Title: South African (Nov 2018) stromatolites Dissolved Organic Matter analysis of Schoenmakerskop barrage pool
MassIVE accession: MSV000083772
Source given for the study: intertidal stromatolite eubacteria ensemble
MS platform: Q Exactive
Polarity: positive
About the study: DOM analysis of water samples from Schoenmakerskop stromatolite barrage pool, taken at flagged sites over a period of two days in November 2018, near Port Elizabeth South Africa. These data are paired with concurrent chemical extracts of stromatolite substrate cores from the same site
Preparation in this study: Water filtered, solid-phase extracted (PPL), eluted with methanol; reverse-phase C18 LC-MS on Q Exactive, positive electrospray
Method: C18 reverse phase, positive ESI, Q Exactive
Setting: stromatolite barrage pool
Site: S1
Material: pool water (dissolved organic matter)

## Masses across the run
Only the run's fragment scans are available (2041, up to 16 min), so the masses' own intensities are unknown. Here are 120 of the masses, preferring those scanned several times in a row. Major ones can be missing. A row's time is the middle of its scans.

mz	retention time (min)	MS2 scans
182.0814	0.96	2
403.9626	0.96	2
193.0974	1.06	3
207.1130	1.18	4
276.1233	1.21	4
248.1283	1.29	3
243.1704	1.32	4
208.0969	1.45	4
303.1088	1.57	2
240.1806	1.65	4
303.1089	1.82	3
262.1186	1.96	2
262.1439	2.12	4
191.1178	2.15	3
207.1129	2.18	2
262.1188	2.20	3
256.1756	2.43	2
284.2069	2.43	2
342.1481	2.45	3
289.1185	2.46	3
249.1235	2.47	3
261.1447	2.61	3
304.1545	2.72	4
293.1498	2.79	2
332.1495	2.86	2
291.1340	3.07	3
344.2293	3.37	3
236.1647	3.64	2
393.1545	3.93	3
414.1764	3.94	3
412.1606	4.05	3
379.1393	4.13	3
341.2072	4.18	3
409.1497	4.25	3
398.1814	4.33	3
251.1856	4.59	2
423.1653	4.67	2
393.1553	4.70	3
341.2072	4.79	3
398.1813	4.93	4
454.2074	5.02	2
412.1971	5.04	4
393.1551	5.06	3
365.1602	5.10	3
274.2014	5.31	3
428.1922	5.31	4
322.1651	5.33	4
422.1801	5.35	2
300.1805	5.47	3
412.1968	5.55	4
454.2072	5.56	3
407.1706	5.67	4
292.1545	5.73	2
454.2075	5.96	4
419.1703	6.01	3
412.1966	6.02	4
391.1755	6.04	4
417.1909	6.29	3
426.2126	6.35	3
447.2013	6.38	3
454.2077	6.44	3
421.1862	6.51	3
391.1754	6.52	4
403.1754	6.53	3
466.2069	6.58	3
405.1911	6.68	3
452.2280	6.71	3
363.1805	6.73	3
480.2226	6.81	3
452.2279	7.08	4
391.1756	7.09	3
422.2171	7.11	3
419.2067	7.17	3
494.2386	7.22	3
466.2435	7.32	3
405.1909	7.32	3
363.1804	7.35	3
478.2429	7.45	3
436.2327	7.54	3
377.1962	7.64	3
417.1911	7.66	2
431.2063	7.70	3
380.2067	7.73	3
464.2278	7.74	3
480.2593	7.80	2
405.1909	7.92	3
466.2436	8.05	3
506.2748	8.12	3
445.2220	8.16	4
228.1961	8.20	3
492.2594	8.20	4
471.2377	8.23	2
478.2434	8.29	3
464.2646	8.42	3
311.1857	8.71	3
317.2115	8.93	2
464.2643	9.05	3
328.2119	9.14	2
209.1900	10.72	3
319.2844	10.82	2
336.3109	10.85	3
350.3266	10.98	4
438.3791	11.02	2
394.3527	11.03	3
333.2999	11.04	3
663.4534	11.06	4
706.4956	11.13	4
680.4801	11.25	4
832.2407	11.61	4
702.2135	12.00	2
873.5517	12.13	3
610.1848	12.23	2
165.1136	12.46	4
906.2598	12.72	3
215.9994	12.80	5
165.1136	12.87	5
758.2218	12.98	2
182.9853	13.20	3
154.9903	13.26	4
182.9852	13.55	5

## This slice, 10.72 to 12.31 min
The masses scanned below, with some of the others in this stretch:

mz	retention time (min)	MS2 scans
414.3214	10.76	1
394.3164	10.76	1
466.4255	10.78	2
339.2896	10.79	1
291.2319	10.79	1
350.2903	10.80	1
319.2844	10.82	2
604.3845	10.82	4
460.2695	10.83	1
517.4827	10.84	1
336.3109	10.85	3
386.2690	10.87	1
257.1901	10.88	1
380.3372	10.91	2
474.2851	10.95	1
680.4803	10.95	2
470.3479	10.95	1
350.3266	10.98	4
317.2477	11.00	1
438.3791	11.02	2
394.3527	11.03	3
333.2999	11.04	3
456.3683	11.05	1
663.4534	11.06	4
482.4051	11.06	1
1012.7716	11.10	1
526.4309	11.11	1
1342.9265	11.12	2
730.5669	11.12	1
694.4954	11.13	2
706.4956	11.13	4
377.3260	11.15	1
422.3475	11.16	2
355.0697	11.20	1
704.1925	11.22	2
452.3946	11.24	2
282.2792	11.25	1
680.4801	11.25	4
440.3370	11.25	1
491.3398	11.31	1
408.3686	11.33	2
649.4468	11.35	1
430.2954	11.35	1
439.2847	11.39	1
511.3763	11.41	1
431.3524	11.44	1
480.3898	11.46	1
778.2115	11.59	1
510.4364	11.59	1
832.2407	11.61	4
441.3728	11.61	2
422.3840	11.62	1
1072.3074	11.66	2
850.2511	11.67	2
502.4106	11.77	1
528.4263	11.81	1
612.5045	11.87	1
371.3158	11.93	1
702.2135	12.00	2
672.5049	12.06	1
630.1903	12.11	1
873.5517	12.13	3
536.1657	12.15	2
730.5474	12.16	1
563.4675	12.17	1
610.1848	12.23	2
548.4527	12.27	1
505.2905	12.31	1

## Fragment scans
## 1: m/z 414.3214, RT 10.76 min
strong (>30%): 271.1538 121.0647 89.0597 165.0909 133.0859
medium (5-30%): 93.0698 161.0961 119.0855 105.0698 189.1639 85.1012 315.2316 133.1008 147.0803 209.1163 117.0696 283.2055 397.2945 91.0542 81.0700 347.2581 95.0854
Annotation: Ion formula C23H44NO5+; adduct and structure open.
Peak formulas, by exact mass:
- 81.0700: C6H9+
- 85.1012: C6H13+
- 91.0542: C7H7+
- 93.0698: C7H9+
- 95.0854: C7H11+
- 105.0698: C8H9+
- 117.0696: C9H9+
- 119.0855: C9H11+
- 121.0647: C8H9O+
- 133.1008: C10H13+
- 147.0803: C10H11O+
- 161.0961: C11H13O+
- 165.0909: C10H13O2+
- 189.1639: C14H21+
- 209.1163: C12H17O3+
- 271.1538: C14H23O5+ (C9H21N lost)
- 283.2055: C20H27O+
- 315.2316: C21H31O2+
- 347.2581: C22H35O3+
- 397.2945: C23H41O5+ (NH3 lost)

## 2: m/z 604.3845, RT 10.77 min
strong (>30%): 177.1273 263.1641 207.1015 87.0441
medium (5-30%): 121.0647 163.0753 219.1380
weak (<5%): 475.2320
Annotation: Likely Cc1cc(CCC(=O)OCCOCCOCCOC(=O)CCc2cc(C)c(O)c(C(C)(C)C)c2)cc(C(C)(C)C)c1O (C34H50O8, [M+NH4]+). Class: Benzene and substituted derivatives.
Peak formulas, by exact mass:
- 87.0441: C4H7O2+
- 121.0647: C8H9O+
- 163.0753: C10H11O2+
- 177.1273: C12H17O+ (*Cc1cc(C)c(O)c(C(C)(C)C)c1)
- 207.1015: C12H15O3+
- 219.1380: C14H19O2+ (*C(=O)CCc1cc(C)c(O)c(C(C)(C)C)c1)
- 263.1641: C16H23O3+ (*CCOC(=O)CCc1cc(C)c(O)c(C(C)(C)C)c1)
Possible structures for C34H50O8 [M+NH4]+ (probability):
- 85% Cc1cc(CCC(=O)OCCOCCOCCOC(=O)CCc2cc(C)c(O)c(C(C)(C)C)c2)cc(C(C)(C)C)c1O
- 15% not listed

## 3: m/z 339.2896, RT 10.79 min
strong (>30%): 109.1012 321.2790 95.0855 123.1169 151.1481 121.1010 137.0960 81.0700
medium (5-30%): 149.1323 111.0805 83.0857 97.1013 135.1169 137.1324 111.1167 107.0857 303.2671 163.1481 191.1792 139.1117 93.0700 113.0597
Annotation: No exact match. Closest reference: FA 18:2 ([M+H]+ 281.2475), shifted by +58.0419 (+C3H6O). Formula C21H38O3, [M+H]+. Treat the relationship as a lead only.
Peak formulas, by exact mass:
- 81.0700: C6H9+
- 83.0857: C6H11+
- 93.0700: C7H9+
- 95.0855: C7H11+
- 97.1013: C7H13+
- 107.0857: C8H11+
- 109.1012: C8H13+
- 111.0805: C7H11O+
- 111.1167: C8H15+
- 121.1010: C9H13+
- 123.1169: C9H15+
- 135.1169: C10H15+
- 137.0960: C9H13O+
- 137.1324: C10H17+
- 139.1117: C9H15O+
- 149.1323: C11H17+ (C10H22O3 lost)
- 151.1481: C11H19+ (C10H20O3 lost)
- 163.1481: C12H19+ (C9H20O3 lost)
- 321.2790: C21H37O2+ (H2O lost)

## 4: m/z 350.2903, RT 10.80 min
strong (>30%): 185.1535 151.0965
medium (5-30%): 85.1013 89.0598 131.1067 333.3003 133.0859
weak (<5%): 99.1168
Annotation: Ion C18H40NO5+, likely [M+NH4]+ of C18H36O5; structure open.
Peak formulas, by exact mass:
- 85.1013: C6H13+
- 131.1067: C7H15O2+
- 151.0965: C6H15O4+ (C12H25NO lost)
- 185.1535: C11H21O2+

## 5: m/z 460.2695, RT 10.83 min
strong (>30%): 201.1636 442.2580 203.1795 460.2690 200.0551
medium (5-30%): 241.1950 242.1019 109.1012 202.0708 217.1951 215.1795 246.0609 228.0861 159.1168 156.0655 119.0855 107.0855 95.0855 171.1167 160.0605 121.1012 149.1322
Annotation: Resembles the [M+H]+ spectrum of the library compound (CC=C(C)C1C=CC2CC(C)CC(C)C2C1C(O)=C1C(=O)NC(CC(C)(O)C(=O)O)C1=O, m/z 446.2537); the precursor differs by +CH2. So [M+H]+ of C26H37NO6. The formula is firmer than the structure.
Peak formulas, by exact mass:
- 95.0855: C7H11+
- 107.0855: C8H11+
- 109.1012: C8H13+
- 119.0855: C9H11+
- 121.1012: C9H13+
- 149.1322: C11H17+
- 156.0655: C7H10NO3+
- 159.1168: C12H15+
- 160.0605: C6H10NO4+
- 171.1167: C13H15+
- 200.0551: C8H10NO5+
- 201.1636: C15H21+
- 202.0708: C8H12NO5+
- 203.1795: C15H23+
- 215.1795: C16H23+
- 217.1951: C16H25+
- 228.0861: C10H14NO5+
- 241.1950: C18H25+
- 242.1019: C11H16NO5+
- 442.2580: C26H36NO5+ (H2O lost)
- 460.2690: C26H38NO6+ (precursor)

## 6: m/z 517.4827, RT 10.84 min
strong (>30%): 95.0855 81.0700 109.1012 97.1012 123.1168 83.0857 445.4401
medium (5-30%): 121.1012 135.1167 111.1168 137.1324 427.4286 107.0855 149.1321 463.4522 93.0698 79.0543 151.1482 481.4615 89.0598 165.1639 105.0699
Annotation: Ion C31H65O5+, likely [M+H]+ of C31H64O5; structure open. Class: Fatty Acyls.
Peak formulas, by exact mass:
- 79.0543: C6H7+
- 81.0700: C6H9+
- 83.0857: C6H11+
- 93.0698: C7H9+
- 95.0855: C7H11+
- 97.1012: C7H13+
- 105.0699: C8H9+
- 107.0855: C8H11+
- 109.1012: C8H13+
- 111.1168: C8H15+
- 121.1012: C9H13+
- 123.1168: C9H15+
- 135.1167: C10H15+
- 137.1324: C10H17+
- 149.1321: C11H17+
- 151.1482: C11H19+
- 165.1639: C12H21+
- 427.4286: C31H55+
- 445.4401: C31H57O+
- 463.4522: C31H59O2+ (3 H2O lost)
- 481.4615: C31H61O3+ (2 H2O lost)

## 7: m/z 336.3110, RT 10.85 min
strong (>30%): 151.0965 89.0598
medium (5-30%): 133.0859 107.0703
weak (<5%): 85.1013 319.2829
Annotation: [M+NH4]+ of C18H38O4; probably Triethylene Glycol Monododecyl Ether, CCCCCCCCCCCCOCCOCCOCCO or a near isomer. Class: Organooxygen compounds.
Peak formulas, by exact mass:
- 85.1013: C6H13+
- 107.0703: C4H11O3+
- 151.0965: C6H15O4+ (C12H27N lost)

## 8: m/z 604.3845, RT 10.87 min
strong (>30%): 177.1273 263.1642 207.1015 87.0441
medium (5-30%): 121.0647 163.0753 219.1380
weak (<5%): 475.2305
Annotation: Likely Cc1cc(CCC(=O)OCCOCCOCCOC(=O)CCc2cc(C)c(O)c(C(C)(C)C)c2)cc(C(C)(C)C)c1O (C34H50O8, [M+NH4]+). Class: Benzene and substituted derivatives.
Peak formulas, by exact mass:
- 87.0441: C4H7O2+
- 121.0647: C8H9O+
- 163.0753: C10H11O2+
- 177.1273: C12H17O+ (*Cc1cc(C)c(O)c(C(C)(C)C)c1)
- 207.1015: C12H15O3+
- 219.1380: C14H19O2+ (*C(=O)CCc1cc(C)c(O)c(C(C)(C)C)c1)
- 263.1642: C16H23O3+ (*CCOC(=O)CCc1cc(C)c(O)c(C(C)(C)C)c1)
Possible structures for C34H50O8 [M+NH4]+ (probability):
- 85% Cc1cc(CCC(=O)OCCOCCOCCOC(=O)CCc2cc(C)c(O)c(C(C)(C)C)c2)cc(C(C)(C)C)c1O
- 15% not listed

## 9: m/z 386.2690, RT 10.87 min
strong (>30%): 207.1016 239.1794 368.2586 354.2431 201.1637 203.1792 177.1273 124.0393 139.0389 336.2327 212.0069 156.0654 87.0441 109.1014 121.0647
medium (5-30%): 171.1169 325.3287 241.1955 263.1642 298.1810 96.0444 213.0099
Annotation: Ion formula C24H36NO3+; adduct and structure open.
Peak formulas, by exact mass:
- 87.0441: C4H7O2+
- 96.0444: C5H6NO+
- 109.1014: C8H13+
- 121.0647: C8H9O+
- 124.0393: C6H6NO2+
- 139.0389: C7H7O3+
- 156.0654: C7H10NO3+
- 171.1169: C13H15+
- 177.1273: C12H17O+
- 201.1637: C15H21+ (C9H15NO3 lost)
- 203.1792: C15H23+ (C9H13NO3 lost)
- 207.1016: C12H15O3+ (C12H21N lost)
- 239.1794: C18H23+ (C6H13NO3 lost)
- 241.1955: C18H25+ (C6H11NO3 lost)
- 263.1642: C16H23O3+ (C8H13N lost)
- 298.1810: C19H24NO2+ (C5H12O lost)
- 336.2327: C23H30NO+
- 354.2431: C23H32NO2+ (CH4O lost)
- 368.2586: C24H34NO2+ (H2O lost)
Possible structures for C24H35NO3 [M+H]+ (probability):
- 17% Ascosalipyrrolidinone B, CC=C(C)C1C(C)=CC2CC(C)CC(C)C2C1C(=O)C1=CC(C)(OC)NC1=O
- 4% CC=C(C)C1C(C)=CC2(C)CC(C)CCC2C1C(=O)C1=CC(C)(OC)NC1=O (in silico)
- 79% not listed

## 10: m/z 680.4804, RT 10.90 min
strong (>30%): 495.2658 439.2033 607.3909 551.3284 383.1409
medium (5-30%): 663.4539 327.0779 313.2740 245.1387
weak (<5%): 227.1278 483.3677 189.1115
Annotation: Likely Tris(2,4-di-tert-butylphenyl)phosphate, CC(C)(C)c1ccc(OP(=O)(Oc2ccc(C(C)(C)C)cc2C(C)(C)C)Oc2ccc(C(C)(C)C)cc2C(C)(C)C)c(C(C)(C)C)c1 (C42H63O4P, [M+NH4]+). Class: Organic phosphoric acids and derivatives.
Peak formulas, by exact mass:
- 327.0779: C18H16O4P+
- 383.1409: C22H24O4P+
- 439.2033: C26H32O4P+
- 495.2658: C30H40O4P+ (C12H27N lost)
- 551.3284: C34H48O4P+ (C8H19N lost)
- 607.3909: C38H56O4P+ (C4H11N lost)
- 663.4539: C42H64O4P+ (NH3 lost)
Possible structures for C42H63O4P [M+NH4]+ (probability):
- 83% Tris(2,4-di-tert-butylphenyl)phosphate, CC(C)(C)c1ccc(OP(=O)(Oc2ccc(C(C)(C)C)cc2C(C)(C)C)Oc2ccc(C(C)(C)C)cc2C(C)(C)C)c(C(C)(C)C)c1
- 17% not listed

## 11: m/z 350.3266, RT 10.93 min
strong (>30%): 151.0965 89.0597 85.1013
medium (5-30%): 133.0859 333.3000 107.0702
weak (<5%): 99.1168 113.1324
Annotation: [M+NH4]+ of C19H40O4; a weak lead is 2-[2-(2-tridecoxyethoxy)ethoxy]ethanol, CCCCCCCCCCCCCOCCOCCOCCO or something close to it. Class: Organooxygen compounds.
Peak formulas, by exact mass:
- 85.1013: C6H13+
- 107.0702: C4H11O3+
- 151.0965: C6H15O4+ (C13H29N lost)
- 333.3000: C19H41O4+ (NH3 lost)

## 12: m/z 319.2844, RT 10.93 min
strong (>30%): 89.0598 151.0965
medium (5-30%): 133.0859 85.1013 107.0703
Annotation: Elutes with scan 7, and together they fit one molecule, C18H38O4, as [M+NH4]+ there and [M+H]+ here. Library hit: Triethylene Glycol Monododecyl Ether; C18H38O4; [M+H]+; CCCCCCCCCCCCOCCOCCOCCO. Branching and double-bond position are not determined by this spectrum.
Peak formulas, by exact mass:
- 85.1013: C6H13+
- 107.0703: C4H11O3+
- 151.0965: C6H15O4+ (C12H24 lost)

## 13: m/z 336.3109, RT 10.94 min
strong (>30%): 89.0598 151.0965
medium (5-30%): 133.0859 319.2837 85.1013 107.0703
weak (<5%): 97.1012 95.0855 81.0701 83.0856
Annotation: [M+NH4]+ of C18H38O4; probably Triethylene Glycol Monododecyl Ether, CCCCCCCCCCCCOCCOCCOCCO or a near isomer. Class: Organooxygen compounds.
Peak formulas, by exact mass:
- 85.1013: C6H13+
- 107.0703: C4H11O3+
- 151.0965: C6H15O4+ (C12H27N lost)
- 319.2837: C18H39O4+ (NH3 lost)

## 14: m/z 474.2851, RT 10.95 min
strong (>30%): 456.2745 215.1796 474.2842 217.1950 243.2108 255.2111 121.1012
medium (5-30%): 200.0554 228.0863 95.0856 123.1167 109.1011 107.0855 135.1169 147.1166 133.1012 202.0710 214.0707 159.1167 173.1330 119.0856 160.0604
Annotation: Ion formula C27H40NO6+; adduct and structure open.
Peak formulas, by exact mass:
- 95.0856: C7H11+
- 107.0855: C8H11+
- 109.1011: C8H13+
- 119.0856: C9H11+
- 121.1012: C9H13+
- 123.1167: C9H15+
- 133.1012: C10H13+
- 135.1169: C10H15+
- 147.1166: C11H15+
- 159.1167: C12H15+
- 160.0604: C6H10NO4+
- 173.1330: C13H17+
- 200.0554: C8H10NO5+
- 202.0710: C8H12NO5+
- 214.0707: C9H12NO5+
- 215.1796: C16H23+
- 217.1950: C16H25+
- 228.0863: C10H14NO5+
- 243.2108: C18H27+
- 255.2111: C19H27+
- 456.2745: C27H38NO5+ (H2O lost)
- 474.2842: C27H40NO6+ (precursor)

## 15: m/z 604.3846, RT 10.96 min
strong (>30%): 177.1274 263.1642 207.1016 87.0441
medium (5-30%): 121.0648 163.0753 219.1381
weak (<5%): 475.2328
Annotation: Likely Cc1cc(CCC(=O)OCCOCCOCCOC(=O)CCc2cc(C)c(O)c(C(C)(C)C)c2)cc(C(C)(C)C)c1O (C34H50O8, [M+NH4]+). Class: Benzene and substituted derivatives.
Peak formulas, by exact mass:
- 87.0441: C4H7O2+
- 121.0648: C8H9O+
- 163.0753: C10H11O2+
- 177.1274: C12H17O+ (*Cc1cc(C)c(O)c(C(C)(C)C)c1)
- 207.1016: C12H15O3+
- 219.1381: C14H19O2+ (*C(=O)CCc1cc(C)c(O)c(C(C)(C)C)c1)
- 263.1642: C16H23O3+ (*CCOC(=O)CCc1cc(C)c(O)c(C(C)(C)C)c1)
Possible structures for C34H50O8 [M+NH4]+ (probability):
- 85% Cc1cc(CCC(=O)OCCOCCOCCOC(=O)CCc2cc(C)c(O)c(C(C)(C)C)c2)cc(C(C)(C)C)c1O
- 15% not listed

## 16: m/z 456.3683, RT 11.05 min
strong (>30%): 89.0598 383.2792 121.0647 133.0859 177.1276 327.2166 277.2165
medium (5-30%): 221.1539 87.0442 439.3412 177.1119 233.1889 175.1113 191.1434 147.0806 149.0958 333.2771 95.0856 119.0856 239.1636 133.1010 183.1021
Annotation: Ion C26H50NO5+, likely [M+NH4]+ of C26H46O5; structure open.
Peak formulas, by exact mass:
- 87.0442: C4H7O2+
- 95.0856: C7H11+
- 119.0856: C9H11+
- 121.0647: C8H9O+
- 133.1010: C10H13+
- 147.0806: C10H11O+
- 149.0958: C10H13O+
- 175.1113: C12H15O+
- 177.1276: C12H17O+
- 183.1021: C10H15O3+
- 191.1434: C13H19O+
- 221.1539: C14H21O2+
- 239.1636: C14H23O3+
- 327.2166: C18H31O5+ (C8H19N lost)
- 383.2792: C22H39O5+ (C4H11N lost)
- 439.3412: C26H47O5+ (NH3 lost)

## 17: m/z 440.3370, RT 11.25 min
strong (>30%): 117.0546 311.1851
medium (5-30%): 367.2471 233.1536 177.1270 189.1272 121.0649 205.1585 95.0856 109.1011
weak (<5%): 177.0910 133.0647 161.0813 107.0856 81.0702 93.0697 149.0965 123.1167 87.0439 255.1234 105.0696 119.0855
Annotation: Ion C25H46NO5+, likely [M+NH4]+ of C25H42O5; structure open.
Peak formulas, by exact mass:
- 95.0856: C7H11+
- 109.1011: C8H13+
- 117.0546: C5H9O3+
- 121.0649: C8H9O+
- 133.0647: C9H9O+
- 161.0813: C7H13O4+
- 177.0910: C11H13O2+
- 177.1270: C12H17O+
- 189.1272: C13H17O+
- 205.1585: C14H21O+
- 233.1536: C15H21O2+
- 311.1851: C17H27O5+ (C8H19N lost)
- 367.2471: C21H35O5+ (C4H11N lost)

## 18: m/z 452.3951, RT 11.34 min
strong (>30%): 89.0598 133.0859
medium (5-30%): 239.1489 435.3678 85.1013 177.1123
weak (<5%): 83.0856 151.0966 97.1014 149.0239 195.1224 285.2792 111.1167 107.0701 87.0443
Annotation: Ion C24H54NO6+, likely [M+NH4]+ of C24H50O6; structure open. Class: Organooxygen compounds.
Peak formulas, by exact mass:
- 83.0856: C6H11+
- 85.1013: C6H13+
- 151.0966: C6H15O4+
- 239.1489: C10H23O6+
- 435.3678: C24H51O6+ (NH3 lost)
Possible structures for C24H50O6 [M+NH4]+ (probability):
- 54% CCCCCCCCCCCCCCOCCOCCOCCOCCOCCO
- 46% not listed

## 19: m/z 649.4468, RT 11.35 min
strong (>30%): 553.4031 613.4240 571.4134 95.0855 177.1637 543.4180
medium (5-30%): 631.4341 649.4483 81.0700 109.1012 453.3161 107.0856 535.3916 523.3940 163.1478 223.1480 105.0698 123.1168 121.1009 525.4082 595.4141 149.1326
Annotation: Ion formula C41H61O6+; adduct and structure open.
Peak formulas, by exact mass:
- 81.0700: C6H9+
- 95.0855: C7H11+
- 105.0698: C8H9+
- 107.0856: C8H11+
- 109.1012: C8H13+
- 121.1009: C9H13+
- 123.1168: C9H15+
- 149.1326: C11H17+
- 163.1478: C12H19+
- 177.1637: C13H21+
- 223.1480: C17H19+
- 523.3940: C38H51O+
- 525.4082: C38H53O+ (C3H8O5 lost)
- 543.4180: C38H55O2+ (C3H6O4 lost)
- 553.4031: C39H53O2+
- 571.4134: C39H55O3+ (C2H6O3 lost)
- 595.4141: C41H55O3+ (3 H2O lost)
- 613.4240: C41H57O4+ (2 H2O lost)
- 631.4341: C41H59O5+ (H2O lost)
- 649.4483: C41H61O6+ (precursor)

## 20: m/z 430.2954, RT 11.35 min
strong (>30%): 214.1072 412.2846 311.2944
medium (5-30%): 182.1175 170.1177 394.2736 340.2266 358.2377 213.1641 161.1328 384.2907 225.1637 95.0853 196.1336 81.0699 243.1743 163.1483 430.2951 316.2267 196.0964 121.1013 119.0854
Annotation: C26H39NO4, [M+H]+, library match (level 2). SMILES CCC(C)c1c(O)c(C(=O)C2C3C(C)CC(C)CC3C=CC2C2(C)OC2C)c(O)n1C.
Peak formulas, by exact mass:
- 81.0699: C6H9+
- 95.0853: C7H11+
- 119.0854: C9H11+
- 121.1013: C9H13+
- 161.1328: C12H17+
- 163.1483: C12H19+
- 170.1177: C9H16NO2+ (*c1c(O)c(C(C)CC)n(C)c1O)
- 182.1175: C10H16NO2+
- 196.0964: C10H14NO3+ (*C(=O)c1c(O)c(C(C)CC)n(C)c1O)
- 196.1336: C11H18NO2+
- 213.1641: C16H21+
- 214.1072: C10H16NO4+
- 225.1637: C17H21+
- 243.1743: C17H23O+ (C9H17NO3 lost)
- 316.2267: C20H30NO2+ (C6H10O2 lost)
- 340.2266: C22H30NO2+ (C4H10O2 lost)
- 358.2377: C22H32NO3+ (*C1C=CC2CC(C)CC(C)C2C1C(=O)c1c(O)c(C(C)CC)n(C)c1O)
- 384.2907: C25H38NO2+ (CH2O2 lost)
- 394.2736: C26H36NO2+ (2 H2O lost)
- 412.2846: C26H38NO3+ (H2O lost)
- 430.2951: C26H40NO4+ (precursor)

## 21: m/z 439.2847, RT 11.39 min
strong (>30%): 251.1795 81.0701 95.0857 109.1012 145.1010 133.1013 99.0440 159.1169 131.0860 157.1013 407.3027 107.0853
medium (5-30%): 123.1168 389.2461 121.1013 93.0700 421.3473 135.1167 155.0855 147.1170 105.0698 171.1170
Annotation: Ion formula C28H39O4+; adduct and structure open.
Peak formulas, by exact mass:
- 81.0701: C6H9+
- 93.0700: C7H9+
- 95.0857: C7H11+
- 99.0440: C5H7O2+
- 105.0698: C8H9+
- 107.0853: C8H11+
- 109.1012: C8H13+
- 121.1013: C9H13+
- 123.1168: C9H15+
- 131.0860: C10H11+
- 133.1013: C10H13+
- 135.1167: C10H15+
- 145.1010: C11H13+
- 147.1170: C11H15+
- 155.0855: C12H11+
- 157.1013: C12H13+
- 159.1169: C12H15+
- 171.1170: C13H15+
- 251.1795: C19H23+ (C9H16O4 lost)

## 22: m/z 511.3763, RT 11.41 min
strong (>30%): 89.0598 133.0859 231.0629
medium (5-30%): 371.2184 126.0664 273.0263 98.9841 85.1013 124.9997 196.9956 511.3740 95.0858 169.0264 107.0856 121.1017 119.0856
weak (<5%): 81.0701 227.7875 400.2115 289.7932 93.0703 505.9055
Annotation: Ion C31H52NaO4+, likely [M+Na]+ of C31H52O4; structure open. Another ion of the same compound would help confirm this.
Peak formulas, by exact mass:
- 81.0701: C6H9+
- 85.1013: C6H13+
- 95.0858: C7H11+
- 107.0856: C8H11+
- 119.0856: C9H11+
- 121.1017: C9H13+
- 169.0264: C9H6NaO2+
- 231.0629: C11H12NaO4+
- 371.2184: C21H32NaO4+ (C10H20 lost)
- 511.3740: C31H52NaO4+ (precursor)

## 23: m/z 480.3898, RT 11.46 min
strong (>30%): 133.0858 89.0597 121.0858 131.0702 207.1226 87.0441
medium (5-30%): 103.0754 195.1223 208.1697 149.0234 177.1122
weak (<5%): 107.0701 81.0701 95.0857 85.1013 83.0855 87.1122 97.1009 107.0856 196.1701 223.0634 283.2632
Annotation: Ion C25H54NO7+, likely [M+NH4]+ of C25H50O7; structure open.
Peak formulas, by exact mass:
- 87.0441: C4H7O2+
- 103.0754: C5H11O2+
- 107.0701: C4H11O3+
- 121.0858: C5H13O3+
- 131.0702: C6H11O3+
- 195.1223: C8H19O5+
- 207.1226: C9H19O5+
- 208.1697: C13H22NO+

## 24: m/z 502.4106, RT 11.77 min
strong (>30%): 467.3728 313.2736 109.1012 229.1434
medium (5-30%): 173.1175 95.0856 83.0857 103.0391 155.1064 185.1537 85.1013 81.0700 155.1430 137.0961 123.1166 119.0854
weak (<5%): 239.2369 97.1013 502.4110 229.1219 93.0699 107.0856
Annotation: Ion formula C28H56NO6+; adduct and structure open. Class: Glycerolipids.
Peak formulas, by exact mass:
- 81.0700: C6H9+
- 83.0857: C6H11+
- 85.1013: C6H13+
- 95.0856: C7H11+
- 97.1013: C7H13+
- 103.0391: C4H7O3+
- 109.1012: C8H13+
- 119.0854: C9H11+
- 123.1166: C9H15+
- 137.0961: C9H13O+
- 155.1064: C9H15O2+
- 155.1430: C10H19O+
- 173.1175: C9H17O3+
- 185.1537: C11H21O2+
- 229.1434: C12H21O4+
- 239.2369: C16H31O+
- 313.2736: C19H37O3+ (C9H19NO3 lost)
- 467.3728: C28H51O5+ (H2O + NH3 lost)
- 502.4110: C28H56NO6+ (precursor)

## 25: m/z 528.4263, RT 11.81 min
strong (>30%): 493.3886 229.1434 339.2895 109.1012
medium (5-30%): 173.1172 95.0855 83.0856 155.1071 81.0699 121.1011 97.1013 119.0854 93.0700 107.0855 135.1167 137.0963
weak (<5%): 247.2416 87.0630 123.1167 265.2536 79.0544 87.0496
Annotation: Ion C30H58NO6+, likely [M+NH4]+ of C30H54O6; structure open. Class: Glycerolipids.
Peak formulas, by exact mass:
- 81.0699: C6H9+
- 83.0856: C6H11+
- 93.0700: C7H9+
- 95.0855: C7H11+
- 97.1013: C7H13+
- 107.0855: C8H11+
- 109.1012: C8H13+
- 119.0854: C9H11+
- 121.1011: C9H13+
- 123.1167: C9H15+
- 135.1167: C10H15+
- 137.0963: C9H13O+
- 155.1071: C9H15O2+
- 173.1172: C9H17O3+
- 229.1434: C12H21O4+
- 247.2416: C18H31+
- 339.2895: C21H39O3+ (C9H19NO3 lost)
- 493.3886: C30H53O5+ (H2O + NH3 lost)

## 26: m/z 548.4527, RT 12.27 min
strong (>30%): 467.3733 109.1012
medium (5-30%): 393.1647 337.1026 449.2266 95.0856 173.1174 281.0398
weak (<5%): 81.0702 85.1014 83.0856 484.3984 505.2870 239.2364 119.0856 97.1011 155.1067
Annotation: Ion C30H62NO7+, likely [M+NH4]+ of C30H58O7; structure open.
Peak formulas, by exact mass:
- 81.0702: C6H9+
- 85.1014: C6H13+
- 95.0856: C7H11+
- 109.1012: C8H13+
- 173.1174: C9H17O3+
- 467.3733: C28H51O5+

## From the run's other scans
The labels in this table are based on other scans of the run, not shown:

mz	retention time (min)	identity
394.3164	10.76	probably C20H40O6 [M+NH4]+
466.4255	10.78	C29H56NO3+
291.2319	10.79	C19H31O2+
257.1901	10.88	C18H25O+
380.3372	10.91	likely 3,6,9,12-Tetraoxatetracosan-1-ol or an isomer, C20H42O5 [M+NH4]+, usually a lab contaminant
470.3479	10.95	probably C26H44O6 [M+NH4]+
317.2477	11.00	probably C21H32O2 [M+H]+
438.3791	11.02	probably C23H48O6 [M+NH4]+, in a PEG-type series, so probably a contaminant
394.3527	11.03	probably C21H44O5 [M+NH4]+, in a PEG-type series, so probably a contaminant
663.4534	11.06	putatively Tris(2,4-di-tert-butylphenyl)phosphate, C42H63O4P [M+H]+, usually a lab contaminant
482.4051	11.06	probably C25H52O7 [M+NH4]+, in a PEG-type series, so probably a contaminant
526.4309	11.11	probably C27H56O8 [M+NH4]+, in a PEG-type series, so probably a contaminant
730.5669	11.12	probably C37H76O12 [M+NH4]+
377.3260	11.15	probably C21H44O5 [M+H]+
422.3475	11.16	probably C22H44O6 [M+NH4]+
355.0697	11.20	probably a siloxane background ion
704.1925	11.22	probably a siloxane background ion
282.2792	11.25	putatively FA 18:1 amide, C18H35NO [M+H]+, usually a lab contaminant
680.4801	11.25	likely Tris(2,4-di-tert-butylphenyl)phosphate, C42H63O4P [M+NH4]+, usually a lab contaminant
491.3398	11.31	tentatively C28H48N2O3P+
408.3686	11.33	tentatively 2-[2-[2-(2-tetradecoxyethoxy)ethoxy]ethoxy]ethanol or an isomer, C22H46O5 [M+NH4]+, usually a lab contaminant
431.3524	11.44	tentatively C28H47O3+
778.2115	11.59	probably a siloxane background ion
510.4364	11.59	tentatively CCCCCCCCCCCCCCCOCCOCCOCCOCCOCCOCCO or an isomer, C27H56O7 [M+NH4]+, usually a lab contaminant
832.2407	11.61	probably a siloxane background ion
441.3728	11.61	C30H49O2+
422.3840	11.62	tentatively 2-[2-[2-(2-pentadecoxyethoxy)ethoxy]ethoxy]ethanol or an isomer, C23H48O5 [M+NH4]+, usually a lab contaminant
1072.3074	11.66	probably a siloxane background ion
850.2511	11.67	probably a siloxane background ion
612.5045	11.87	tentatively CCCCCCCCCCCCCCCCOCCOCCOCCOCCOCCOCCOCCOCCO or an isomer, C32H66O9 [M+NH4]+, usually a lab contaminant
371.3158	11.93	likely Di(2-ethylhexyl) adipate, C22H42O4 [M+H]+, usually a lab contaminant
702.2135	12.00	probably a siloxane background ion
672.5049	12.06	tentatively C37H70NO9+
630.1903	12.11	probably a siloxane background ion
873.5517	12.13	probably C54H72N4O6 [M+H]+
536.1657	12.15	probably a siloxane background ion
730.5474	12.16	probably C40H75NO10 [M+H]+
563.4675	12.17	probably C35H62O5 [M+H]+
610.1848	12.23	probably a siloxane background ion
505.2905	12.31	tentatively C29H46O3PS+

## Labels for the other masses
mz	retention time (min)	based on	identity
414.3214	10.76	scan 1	C23H44NO5+
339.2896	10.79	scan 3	probably C21H38O3 [M+H]+
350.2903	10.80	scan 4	probably C18H36O5 [M+NH4]+
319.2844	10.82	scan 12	putatively Triethylene Glycol Monododecyl Ether or an isomer, C18H38O4 [M+H]+, usually a lab contaminant
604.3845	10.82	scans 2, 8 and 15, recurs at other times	likely Cc1cc(CCC(=O)OCCOCCOCCOC(=O)CCc2cc(C)c(O)c(C(C)(C)C)c2)cc(C(C)(C)C)c1O, C34H50O8 [M+NH4]+, usually a lab contaminant (perhaps background, or a peak's tail)
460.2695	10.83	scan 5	probably C26H37NO6 [M+H]+
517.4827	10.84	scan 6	probably C31H64O5 [M+H]+
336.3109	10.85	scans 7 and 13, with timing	probably [M+NH4]+ of the molecule that gives 319.2844 (putatively Triethylene Glycol Monododecyl Ether or an isomer), usually a lab contaminant
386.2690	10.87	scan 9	C24H36NO3+
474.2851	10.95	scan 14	C27H40NO6+
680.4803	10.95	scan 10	likely Tris(2,4-di-tert-butylphenyl)phosphate, C42H63O4P [M+NH4]+, usually a lab contaminant
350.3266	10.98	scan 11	tentatively 2-[2-(2-tridecoxyethoxy)ethoxy]ethanol or an isomer, C19H40O4 [M+NH4]+, usually a lab contaminant
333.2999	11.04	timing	probably [M+H]+ of the molecule that gives 350.3266 (tentatively 2-[2-(2-tridecoxyethoxy)ethoxy]ethanol or an isomer), usually a lab contaminant
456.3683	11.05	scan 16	probably C26H46O5 [M+NH4]+
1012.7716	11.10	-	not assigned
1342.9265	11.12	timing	probably [2M+NH4]+ of the molecule that gives 663.4534 (putatively Tris(2,4-di-tert-butylphenyl)phosphate), usually a lab contaminant
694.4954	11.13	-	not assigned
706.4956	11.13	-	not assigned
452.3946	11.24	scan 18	probably C24H50O6 [M+NH4]+, in a PEG-type series, so probably a contaminant
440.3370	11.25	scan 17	probably C25H42O5 [M+NH4]+
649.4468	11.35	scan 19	C41H61O6+
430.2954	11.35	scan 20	putatively CCC(C)c1c(O)c(C(=O)C2C3C(C)CC(C)CC3C=CC2C2(C)OC2C)c(O)n1C, C26H39NO4 [M+H]+
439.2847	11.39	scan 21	C28H39O4+
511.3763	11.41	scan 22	probably C31H52O4 [M+Na]+
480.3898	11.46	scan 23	probably C25H50O7 [M+NH4]+
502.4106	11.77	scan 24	C28H56NO6+
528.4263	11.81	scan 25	probably C30H54O6 [M+NH4]+
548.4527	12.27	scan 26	probably C30H58O7 [M+NH4]+

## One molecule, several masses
- At 10.82 min, 2 masses probably come from one molecule, putatively Triethylene Glycol Monododecyl Ether or an isomer (C18H38O4), usually a lab contaminant: 319.2844 [M+H]+ and 336.3109 [M+NH4]+.
- At 10.98 min, 2 masses probably come from one molecule, tentatively 2-[2-(2-tridecoxyethoxy)ethoxy]ethanol or an isomer (C19H40O4), usually a lab contaminant: 350.3266 [M+NH4]+ and 333.2999 [M+H]+.
- At 11.06 min, 2 masses probably come from one molecule, putatively Tris(2,4-di-tert-butylphenyl)phosphate (C42H63O4P), usually a lab contaminant: 663.4534 [M+H]+ and 1342.9265 [2M+NH4]+.